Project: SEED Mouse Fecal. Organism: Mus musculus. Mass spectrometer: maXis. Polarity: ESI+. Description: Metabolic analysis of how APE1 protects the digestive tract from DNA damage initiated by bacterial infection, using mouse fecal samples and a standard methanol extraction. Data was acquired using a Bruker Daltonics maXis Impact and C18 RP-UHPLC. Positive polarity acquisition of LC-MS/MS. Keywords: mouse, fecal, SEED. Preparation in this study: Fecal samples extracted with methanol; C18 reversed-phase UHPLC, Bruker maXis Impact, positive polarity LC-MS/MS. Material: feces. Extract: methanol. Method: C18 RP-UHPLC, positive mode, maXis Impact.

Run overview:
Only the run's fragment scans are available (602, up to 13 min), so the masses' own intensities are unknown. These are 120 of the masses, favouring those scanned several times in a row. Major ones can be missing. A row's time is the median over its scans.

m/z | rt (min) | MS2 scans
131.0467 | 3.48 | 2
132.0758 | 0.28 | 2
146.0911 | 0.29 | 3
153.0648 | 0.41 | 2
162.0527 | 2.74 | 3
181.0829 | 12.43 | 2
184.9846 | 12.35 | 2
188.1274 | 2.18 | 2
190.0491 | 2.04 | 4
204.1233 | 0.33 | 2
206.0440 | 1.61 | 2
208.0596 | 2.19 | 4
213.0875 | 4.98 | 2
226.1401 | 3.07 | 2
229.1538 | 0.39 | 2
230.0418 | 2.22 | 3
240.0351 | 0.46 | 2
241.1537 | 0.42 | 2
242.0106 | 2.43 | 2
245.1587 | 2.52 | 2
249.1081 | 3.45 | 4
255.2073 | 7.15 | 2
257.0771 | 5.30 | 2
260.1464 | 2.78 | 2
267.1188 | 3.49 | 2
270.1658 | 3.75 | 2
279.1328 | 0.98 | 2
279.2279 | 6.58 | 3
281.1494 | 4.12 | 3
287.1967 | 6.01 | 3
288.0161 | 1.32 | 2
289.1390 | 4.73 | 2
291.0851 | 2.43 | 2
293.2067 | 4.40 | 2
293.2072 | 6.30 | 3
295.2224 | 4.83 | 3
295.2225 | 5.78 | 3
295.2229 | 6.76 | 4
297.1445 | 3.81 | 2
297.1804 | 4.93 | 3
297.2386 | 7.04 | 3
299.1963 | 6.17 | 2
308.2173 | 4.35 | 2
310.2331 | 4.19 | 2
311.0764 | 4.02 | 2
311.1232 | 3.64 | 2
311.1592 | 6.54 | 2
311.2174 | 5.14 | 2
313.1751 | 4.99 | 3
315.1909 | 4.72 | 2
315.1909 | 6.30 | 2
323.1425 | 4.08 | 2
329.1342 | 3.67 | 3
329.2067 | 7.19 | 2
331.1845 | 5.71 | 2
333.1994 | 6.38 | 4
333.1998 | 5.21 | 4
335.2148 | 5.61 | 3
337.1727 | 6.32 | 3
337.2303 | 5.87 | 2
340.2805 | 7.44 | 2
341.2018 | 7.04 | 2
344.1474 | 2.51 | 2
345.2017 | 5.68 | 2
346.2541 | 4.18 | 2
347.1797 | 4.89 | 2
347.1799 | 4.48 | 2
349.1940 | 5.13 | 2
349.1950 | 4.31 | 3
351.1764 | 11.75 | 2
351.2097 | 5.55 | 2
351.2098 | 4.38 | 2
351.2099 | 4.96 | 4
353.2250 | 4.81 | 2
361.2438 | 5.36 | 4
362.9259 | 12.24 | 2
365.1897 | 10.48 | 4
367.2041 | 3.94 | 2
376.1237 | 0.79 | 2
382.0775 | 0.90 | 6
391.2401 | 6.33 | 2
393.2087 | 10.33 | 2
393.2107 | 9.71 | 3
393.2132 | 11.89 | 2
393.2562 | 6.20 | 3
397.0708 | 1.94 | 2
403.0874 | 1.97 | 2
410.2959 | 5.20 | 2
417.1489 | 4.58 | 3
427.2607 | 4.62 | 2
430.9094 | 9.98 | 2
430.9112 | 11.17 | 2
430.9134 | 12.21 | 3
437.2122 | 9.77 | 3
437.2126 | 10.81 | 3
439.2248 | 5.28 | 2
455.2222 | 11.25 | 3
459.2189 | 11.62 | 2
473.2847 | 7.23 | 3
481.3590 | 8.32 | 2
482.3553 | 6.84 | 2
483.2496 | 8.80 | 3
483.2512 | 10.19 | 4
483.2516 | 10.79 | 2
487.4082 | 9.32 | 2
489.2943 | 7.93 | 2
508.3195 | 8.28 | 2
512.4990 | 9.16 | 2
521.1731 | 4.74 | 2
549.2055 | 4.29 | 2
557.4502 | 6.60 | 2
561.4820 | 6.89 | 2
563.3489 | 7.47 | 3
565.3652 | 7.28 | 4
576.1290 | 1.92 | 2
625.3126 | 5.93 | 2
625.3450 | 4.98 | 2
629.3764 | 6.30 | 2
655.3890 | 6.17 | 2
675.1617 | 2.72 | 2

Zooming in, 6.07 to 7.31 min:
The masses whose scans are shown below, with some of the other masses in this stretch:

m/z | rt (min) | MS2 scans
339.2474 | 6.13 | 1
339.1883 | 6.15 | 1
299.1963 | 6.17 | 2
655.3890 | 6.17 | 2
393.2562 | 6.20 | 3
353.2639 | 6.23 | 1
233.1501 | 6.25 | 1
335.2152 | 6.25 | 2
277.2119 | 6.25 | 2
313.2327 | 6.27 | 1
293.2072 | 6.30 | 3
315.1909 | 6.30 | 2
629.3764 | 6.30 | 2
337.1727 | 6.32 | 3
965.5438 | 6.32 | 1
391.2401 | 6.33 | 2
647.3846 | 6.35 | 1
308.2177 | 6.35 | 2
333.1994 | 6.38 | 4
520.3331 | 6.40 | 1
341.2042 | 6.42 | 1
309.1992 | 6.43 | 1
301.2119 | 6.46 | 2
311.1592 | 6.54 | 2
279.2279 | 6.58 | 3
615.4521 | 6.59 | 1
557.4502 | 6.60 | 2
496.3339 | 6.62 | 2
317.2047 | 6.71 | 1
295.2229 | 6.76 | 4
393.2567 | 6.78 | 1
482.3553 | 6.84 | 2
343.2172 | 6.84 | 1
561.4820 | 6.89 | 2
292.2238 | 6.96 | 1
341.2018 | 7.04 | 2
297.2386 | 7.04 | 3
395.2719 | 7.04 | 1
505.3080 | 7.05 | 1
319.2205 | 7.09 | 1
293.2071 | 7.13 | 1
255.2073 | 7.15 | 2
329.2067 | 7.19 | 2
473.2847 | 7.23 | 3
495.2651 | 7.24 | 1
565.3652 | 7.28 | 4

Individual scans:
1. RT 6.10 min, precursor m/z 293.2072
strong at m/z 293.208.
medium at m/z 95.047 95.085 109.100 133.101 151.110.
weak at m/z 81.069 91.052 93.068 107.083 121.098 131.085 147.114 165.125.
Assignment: Unknown.

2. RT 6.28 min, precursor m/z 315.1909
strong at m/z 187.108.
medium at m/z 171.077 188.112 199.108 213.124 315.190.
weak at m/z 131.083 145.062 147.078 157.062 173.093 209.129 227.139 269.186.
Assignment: Tentative composition C18H28NaO3+. Another ion of the same compound would help confirm this. Confidence 0.87.
Peak assignments:
- 145.062 C8H10NaO+
- 147.078 C8H12NaO+
- 157.062 C9H10NaO+
- 171.077 C10H12NaO+
- 173.093 C10H14NaO+
- 187.108 C11H16NaO+
- 199.108 C12H16NaO+
- 213.124 C13H18NaO+
- 227.139 C14H20NaO+ loss of C4H8O2
- 269.186 C17H26NaO+ loss of CH2O2
- 315.190 C18H28NaO3+ (precursor)

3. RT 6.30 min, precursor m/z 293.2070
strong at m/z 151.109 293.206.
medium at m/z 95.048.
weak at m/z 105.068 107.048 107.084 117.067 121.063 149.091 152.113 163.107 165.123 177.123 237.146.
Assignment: Ranked ion formulas (unconfirmed): C13H29N2O5+, score 0.29.

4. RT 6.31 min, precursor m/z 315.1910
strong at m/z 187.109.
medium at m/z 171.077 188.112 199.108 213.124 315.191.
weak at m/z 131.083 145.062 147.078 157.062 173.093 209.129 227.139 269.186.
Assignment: Tentative composition C18H28NaO3+. Another ion of the same compound would help confirm this. Confidence 0.77.
Peak assignments:
- 145.062 C8H10NaO+
- 147.078 C8H12NaO+
- 157.062 C9H10NaO+
- 171.077 C10H12NaO+
- 173.093 C10H14NaO+
- 187.109 C11H16NaO+
- 199.108 C12H16NaO+
- 213.124 C13H18NaO+
- 227.139 C14H20NaO+ loss of C4H8O2
- 269.186 C17H26NaO+ loss of CH2O2
- 315.191 C18H28NaO3+ (precursor)

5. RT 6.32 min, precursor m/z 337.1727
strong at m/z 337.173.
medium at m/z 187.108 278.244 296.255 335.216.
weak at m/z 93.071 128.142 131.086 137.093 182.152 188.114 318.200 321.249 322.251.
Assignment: By mass alone: 128.142 C8H18N+, 93.071 C7H9+.

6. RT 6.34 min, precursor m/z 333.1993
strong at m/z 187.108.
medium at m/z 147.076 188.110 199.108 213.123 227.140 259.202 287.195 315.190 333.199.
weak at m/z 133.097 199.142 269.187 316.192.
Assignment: Losses from the precursor: H2O to 315.190, CH2O2 to 287.195, C2H2O3 to 259.202. Ranked ion formulas (unconfirmed): C15H29N2O6+, score 0.26.

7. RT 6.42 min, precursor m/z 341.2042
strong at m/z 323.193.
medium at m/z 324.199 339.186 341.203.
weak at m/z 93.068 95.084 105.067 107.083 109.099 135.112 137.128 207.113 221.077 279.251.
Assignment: Losses from the precursor: H2O to 323.193. Ranked ion formulas (unconfirmed): C15H30N2NaO5+, score 0.42.

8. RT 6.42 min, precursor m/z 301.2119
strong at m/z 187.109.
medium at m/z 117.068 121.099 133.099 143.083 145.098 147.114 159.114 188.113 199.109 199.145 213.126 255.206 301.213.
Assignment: Losses from the precursor: CH2O2 to 255.206. Ranked ion formulas (unconfirmed): C15H29N2O4+, score 0.72; C18H30NaO2+, score 0.19. The first would be C15H28N2O4 as [M+H]+. Under C15H29N2O4+: assigned product ions: 255.206 C14H27N2O2+, 199.145 C10H19N2O2+, 199.109 C9H15N2O3+, 187.109 C8H15N2O3+, 159.114 C7H15N2O2+, 147.114 C6H15N2O2+, 145.098 C6H13N2O2+, 143.083 C6H11N2O2+, 133.099 C10H13+, 121.099 C4H13N2O2+, 117.068 C4H9N2O2+.

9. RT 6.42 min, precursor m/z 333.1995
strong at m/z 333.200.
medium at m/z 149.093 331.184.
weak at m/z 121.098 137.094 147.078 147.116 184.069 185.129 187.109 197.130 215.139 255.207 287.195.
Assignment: Losses from the precursor: CH2O2 to 287.195. Ranked ion formulas (unconfirmed): C15H29N2O6+, score 0.16.

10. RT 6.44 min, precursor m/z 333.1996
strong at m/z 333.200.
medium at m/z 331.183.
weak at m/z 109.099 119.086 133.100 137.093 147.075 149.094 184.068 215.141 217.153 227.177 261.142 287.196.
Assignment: Tentative composition C18H30NaO4+. The call may need more than this one scan. Confidence 0.60.
Peak assignments:
- 119.086 C9H11+
- 137.093 C7H14NaO+
- 149.094 C8H14NaO+
- 287.196 C17H28NaO2+ loss of CH2O2
- 333.200 C18H30NaO4+ (precursor)

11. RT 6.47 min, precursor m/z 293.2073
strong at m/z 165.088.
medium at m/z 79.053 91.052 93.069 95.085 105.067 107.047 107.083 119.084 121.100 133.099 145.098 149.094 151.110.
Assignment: Ranked ion formulas (unconfirmed): C13H29N2O5+, score 0.25.

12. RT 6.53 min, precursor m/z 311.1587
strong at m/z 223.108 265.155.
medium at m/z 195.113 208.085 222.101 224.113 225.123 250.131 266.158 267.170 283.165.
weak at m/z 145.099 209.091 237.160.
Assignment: Losses from the precursor: CO to 283.165, CO2 to 267.170, CH2O2 to 265.155. Ranked ion formulas (unconfirmed): C15H23N2O5+, score 0.62. The first would be C15H22N2O5 as [M+H]+. Under C15H23N2O5+: fragment formulas: 283.165 C14H23N2O4+, 267.170 C14H23N2O3+, 265.155 C14H21N2O3+, 237.160 C13H21N2O2+, 225.123 C11H17N2O3+, 223.108 C11H15N2O3+, 195.113 C10H15N2O2+, 145.099 C6H13N2O2+.

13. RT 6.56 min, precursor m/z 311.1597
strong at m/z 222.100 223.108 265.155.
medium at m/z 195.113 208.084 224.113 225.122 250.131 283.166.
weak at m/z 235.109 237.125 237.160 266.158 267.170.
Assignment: Losses from the precursor: CO to 283.166, CH2O2 to 265.155. Ranked ion formulas (unconfirmed): C15H23N2O5+, score 0.72. The first would be C15H22N2O5 as [M+H]+. Under C15H23N2O5+: fragment formulas: 283.166 C14H23N2O4+, 267.170 C14H23N2O3+, 265.155 C14H21N2O3+, 237.160 C13H21N2O2+, 237.125 C12H17N2O3+, 235.109 C12H15N2O3+, 225.122 C11H17N2O3+, 223.108 C11H15N2O3+, 195.113 C10H15N2O2+.

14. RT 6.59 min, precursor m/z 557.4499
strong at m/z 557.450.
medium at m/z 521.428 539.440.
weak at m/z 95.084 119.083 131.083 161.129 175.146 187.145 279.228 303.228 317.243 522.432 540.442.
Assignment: Tentative composition C36H61O4+. A better scan would help confirm this.

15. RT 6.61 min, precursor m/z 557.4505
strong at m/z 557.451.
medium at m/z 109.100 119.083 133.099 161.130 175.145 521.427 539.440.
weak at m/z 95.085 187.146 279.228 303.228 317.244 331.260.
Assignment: Tentative composition C36H61O4+. A better scan would help confirm this.

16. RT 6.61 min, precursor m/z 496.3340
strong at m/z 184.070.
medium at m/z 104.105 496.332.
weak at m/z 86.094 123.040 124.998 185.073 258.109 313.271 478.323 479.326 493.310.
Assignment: Ion formula C24H51NO7P+; adduct and structure open. A better scan would help confirm this.

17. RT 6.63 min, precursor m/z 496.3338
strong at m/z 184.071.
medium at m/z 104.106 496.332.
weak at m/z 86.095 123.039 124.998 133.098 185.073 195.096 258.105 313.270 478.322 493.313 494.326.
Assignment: Ion formula C24H51NO7P+; adduct and structure open. A better scan would help confirm this.

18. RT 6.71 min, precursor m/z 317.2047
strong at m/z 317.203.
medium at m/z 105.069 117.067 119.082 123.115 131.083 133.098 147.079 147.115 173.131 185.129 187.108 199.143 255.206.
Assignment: No annotation.

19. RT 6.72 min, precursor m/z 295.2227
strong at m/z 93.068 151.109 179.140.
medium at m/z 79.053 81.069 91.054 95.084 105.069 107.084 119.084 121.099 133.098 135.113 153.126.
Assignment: Unassigned.

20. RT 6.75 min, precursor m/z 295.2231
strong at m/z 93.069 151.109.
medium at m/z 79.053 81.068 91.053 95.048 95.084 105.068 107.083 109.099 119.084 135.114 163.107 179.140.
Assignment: Ion formula C18H31O3+; adduct and structure open. Confidence 1.00.
Peak assignments:
- 79.053 C6H7+
- 81.068 C6H9+
- 91.053 C7H7+
- 93.069 C7H9+
- 95.048 C6H7O+
- 95.084 C7H11+
- 105.068 C8H9+
- 109.099 C8H13+

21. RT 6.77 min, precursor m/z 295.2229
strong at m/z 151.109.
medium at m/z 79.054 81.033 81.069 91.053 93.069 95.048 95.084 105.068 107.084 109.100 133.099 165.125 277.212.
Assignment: Ion formula C18H31O3+; adduct and structure open.

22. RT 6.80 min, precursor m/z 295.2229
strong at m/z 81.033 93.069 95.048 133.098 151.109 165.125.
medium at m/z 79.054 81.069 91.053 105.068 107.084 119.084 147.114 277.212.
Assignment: Ion formula C18H31O3+; adduct and structure open.

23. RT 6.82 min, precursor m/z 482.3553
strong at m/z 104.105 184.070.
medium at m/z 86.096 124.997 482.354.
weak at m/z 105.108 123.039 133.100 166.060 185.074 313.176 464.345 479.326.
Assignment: Probably LPC O-16:0, C24H52NO6P, as [M+H]+. A better scan would help confirm this. Confidence 0.82.
Peak assignments:
- 86.096 C5H12N+
- 104.105 C5H14NO+

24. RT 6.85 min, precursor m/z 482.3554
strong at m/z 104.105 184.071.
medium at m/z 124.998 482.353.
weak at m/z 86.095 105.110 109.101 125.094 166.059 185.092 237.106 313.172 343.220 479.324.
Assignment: Ion formula C24H53NO6P+; adduct and structure open. A better scan would help confirm this. Much of the strong signal is not assigned to this ion.

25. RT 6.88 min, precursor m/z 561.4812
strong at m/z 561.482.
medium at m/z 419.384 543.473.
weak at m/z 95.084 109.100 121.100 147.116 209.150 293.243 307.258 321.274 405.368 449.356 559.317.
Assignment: Ion formula C36H65O4+; adduct and structure open. A better scan would help confirm this.

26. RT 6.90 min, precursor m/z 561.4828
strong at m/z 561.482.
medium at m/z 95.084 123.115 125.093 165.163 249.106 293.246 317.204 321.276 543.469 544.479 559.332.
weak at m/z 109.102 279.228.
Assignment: Ion formula C36H65O4+; adduct and structure open. A better scan would help confirm this.

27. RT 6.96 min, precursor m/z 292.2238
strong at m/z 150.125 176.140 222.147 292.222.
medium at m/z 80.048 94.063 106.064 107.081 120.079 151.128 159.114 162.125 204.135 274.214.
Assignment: Losses from the precursor: H2O to 274.214. Ranked ion formulas (unconfirmed): C13H30N3O4+, score 0.12.

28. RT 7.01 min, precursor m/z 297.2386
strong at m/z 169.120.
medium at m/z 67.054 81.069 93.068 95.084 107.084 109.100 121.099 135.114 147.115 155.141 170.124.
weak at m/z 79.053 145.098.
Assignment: Ion formula C18H33O3+; adduct and structure open. Much of the strong signal is not assigned to this ion.

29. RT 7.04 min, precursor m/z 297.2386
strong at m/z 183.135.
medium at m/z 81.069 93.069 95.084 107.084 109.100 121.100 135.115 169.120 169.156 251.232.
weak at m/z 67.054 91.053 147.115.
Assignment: Ion formula C18H33O3+; adduct and structure open. Much of the strong signal is not assigned to this ion.

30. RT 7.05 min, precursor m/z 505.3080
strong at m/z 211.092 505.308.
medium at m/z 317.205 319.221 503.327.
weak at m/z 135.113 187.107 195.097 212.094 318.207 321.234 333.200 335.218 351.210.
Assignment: Tentative composition C27H46NaO7+. A better scan would help confirm this. Confidence 0.75.
Peak assignments:
- 211.092 C9H16NaO4+
- 317.205 C18H30NaO3+
- 319.221 C18H32NaO3+
- 505.308 C27H46NaO7+ (precursor)

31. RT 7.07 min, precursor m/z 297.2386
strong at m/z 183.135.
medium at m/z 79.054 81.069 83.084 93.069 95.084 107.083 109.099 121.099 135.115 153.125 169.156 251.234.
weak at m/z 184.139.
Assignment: Losses from the precursor: CH2O2 to 251.234. By mass alone: 83.084 C6H11+.

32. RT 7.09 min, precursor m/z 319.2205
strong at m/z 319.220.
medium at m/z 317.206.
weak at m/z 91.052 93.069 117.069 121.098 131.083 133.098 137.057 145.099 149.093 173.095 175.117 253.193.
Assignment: Tentative composition C18H32NaO3+. Another ion of the same compound would help confirm this. Confidence 0.66.
Peak assignments:
- 93.069 C7H9+
- 137.057 C6H10NaO2+
- 149.093 C8H14NaO+
- 319.220 C18H32NaO3+ (precursor)

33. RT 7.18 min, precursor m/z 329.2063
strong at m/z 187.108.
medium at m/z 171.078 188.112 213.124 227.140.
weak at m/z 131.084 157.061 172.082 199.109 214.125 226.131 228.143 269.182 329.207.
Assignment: Ranked ion formulas (unconfirmed): C16H29N2O5+, score 0.37.

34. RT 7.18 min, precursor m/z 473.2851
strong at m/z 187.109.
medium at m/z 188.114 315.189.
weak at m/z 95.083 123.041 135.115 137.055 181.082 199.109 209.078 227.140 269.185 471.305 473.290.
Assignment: Ranked ion formulas (unconfirmed): C23H41N2O8+, score 0.14.

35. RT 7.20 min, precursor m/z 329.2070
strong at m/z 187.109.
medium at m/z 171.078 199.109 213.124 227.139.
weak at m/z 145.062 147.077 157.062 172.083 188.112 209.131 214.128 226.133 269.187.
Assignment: Ranked ion formulas (unconfirmed): C16H29N2O5+, score 0.36.

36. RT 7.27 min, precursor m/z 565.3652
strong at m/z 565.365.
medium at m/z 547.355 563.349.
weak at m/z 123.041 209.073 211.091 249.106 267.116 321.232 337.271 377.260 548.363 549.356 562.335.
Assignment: Losses from the precursor: H2O to 547.355. Ranked ion formulas (unconfirmed): C34H49N2O5+, score 0.49.

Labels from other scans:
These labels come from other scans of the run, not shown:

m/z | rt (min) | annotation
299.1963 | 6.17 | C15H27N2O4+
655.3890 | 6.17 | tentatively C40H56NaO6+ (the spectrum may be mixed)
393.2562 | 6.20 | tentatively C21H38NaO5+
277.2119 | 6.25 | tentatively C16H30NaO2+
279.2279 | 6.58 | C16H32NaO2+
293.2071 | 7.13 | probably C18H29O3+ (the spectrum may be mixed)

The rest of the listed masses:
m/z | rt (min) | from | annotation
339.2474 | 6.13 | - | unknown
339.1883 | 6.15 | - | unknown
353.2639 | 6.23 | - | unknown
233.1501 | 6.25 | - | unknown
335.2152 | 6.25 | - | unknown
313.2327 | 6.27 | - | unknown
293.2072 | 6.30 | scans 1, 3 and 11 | unknown
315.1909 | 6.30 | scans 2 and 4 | tentatively C18H28NaO3+
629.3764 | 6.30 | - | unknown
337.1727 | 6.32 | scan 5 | unknown
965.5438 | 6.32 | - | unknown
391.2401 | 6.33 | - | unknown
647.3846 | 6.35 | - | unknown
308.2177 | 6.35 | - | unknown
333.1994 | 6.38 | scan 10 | tentatively C18H30NaO4+
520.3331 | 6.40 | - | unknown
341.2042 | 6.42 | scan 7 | unknown
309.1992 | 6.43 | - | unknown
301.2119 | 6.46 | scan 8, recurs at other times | unknown (perhaps background, or a peak's tail)
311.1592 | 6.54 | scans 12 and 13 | unknown
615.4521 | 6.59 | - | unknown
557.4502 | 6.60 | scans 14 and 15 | tentatively C36H61O4+
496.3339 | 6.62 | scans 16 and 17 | probably C24H51NO7P+
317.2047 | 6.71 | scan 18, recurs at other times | unknown (perhaps background, or a peak's tail)
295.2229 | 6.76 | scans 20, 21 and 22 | C18H31O3+
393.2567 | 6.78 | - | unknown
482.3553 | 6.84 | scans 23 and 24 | likely LPC O-16:0, C24H52NO6P [M+H]+
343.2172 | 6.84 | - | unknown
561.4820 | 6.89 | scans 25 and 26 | probably C36H65O4+
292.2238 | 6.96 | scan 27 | unknown
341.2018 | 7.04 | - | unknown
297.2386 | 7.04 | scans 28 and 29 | probably C18H33O3+ (the spectrum may be mixed)
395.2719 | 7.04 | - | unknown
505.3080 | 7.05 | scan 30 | tentatively C27H46NaO7+
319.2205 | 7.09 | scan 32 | tentatively C18H32NaO3+
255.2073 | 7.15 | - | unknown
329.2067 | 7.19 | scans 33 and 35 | unknown
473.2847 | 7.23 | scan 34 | unknown
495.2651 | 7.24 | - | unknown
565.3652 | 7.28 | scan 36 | unknown